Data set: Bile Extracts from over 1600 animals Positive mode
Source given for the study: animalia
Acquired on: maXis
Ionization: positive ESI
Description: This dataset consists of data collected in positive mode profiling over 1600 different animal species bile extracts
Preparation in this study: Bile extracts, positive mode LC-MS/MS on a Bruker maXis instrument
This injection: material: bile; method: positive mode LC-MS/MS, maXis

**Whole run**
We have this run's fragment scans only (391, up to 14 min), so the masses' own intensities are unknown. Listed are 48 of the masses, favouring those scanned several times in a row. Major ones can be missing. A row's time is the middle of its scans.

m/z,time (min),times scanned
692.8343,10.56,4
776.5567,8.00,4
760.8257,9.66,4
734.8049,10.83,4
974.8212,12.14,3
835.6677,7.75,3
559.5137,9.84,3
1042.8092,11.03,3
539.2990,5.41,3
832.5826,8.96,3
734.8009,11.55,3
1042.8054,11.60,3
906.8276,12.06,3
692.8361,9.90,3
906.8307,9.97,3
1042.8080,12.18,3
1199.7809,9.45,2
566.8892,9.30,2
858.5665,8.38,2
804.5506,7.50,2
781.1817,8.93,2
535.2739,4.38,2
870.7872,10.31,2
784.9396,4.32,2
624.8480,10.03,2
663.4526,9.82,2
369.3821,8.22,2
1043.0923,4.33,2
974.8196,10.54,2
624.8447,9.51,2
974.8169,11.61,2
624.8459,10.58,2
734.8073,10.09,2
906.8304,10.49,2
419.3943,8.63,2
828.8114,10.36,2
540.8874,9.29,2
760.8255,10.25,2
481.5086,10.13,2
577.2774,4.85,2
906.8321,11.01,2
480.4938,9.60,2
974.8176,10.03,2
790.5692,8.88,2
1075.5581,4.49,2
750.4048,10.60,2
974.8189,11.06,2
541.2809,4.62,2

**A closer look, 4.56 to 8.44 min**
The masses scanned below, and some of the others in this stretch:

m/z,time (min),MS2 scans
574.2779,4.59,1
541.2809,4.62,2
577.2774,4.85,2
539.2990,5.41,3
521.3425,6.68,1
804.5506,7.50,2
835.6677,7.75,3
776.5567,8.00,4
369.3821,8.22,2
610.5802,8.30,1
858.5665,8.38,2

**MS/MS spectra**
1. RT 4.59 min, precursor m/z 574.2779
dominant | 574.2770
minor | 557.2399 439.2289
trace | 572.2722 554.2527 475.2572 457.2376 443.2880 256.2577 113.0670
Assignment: Ion formula probably C26H49KNO8S+. Another ion of the same compound would help confirm this. Confidence 0.83.
Annotated peaks:
m/z 439.2289 C22H40KO4S+

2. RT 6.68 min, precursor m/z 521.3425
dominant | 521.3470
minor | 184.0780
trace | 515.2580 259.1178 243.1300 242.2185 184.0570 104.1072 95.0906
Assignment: The ion is C28H50NaO7+. Another ion of the same compound would help confirm this.

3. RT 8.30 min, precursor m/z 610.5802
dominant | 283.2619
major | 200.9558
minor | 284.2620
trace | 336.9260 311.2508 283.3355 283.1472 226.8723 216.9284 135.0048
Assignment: Tentatively the lipid FA 16:1 ester of isopropanol (C19H36O2, [2M+NH4]+). Another ion of the same compound would help confirm this. Confidence 0.52.
Annotated peaks:
m/z 283.3355 C20H43+
m/z 283.2619 C18H35O2+

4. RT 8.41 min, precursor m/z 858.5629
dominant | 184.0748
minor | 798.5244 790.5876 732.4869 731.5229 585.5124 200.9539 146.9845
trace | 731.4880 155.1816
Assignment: Ion formula probably C47H82NNaO9P+. Another ion of the same compound would help confirm this. Confidence 0.72.
Annotated peaks:
m/z 200.9539 C4H3NaO6P+
m/z 146.9845 C4H4O4P+

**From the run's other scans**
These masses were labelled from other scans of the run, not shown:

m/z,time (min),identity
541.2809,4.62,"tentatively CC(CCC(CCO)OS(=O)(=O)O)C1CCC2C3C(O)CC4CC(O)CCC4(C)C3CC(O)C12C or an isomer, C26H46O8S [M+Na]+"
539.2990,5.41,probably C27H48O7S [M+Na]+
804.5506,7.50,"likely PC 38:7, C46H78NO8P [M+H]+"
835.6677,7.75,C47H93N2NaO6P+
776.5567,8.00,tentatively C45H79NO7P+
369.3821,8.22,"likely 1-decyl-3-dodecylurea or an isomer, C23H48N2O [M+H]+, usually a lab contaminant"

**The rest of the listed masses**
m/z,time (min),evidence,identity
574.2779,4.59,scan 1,tentatively C26H49KNO8S+
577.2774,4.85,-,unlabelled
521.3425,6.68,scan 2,probably C28H50NaO7+
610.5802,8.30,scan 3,"tentatively FA 16:1 ester of isopropanol, C19H36O2 [2M+NH4]+"
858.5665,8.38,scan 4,tentatively C47H82NNaO9P+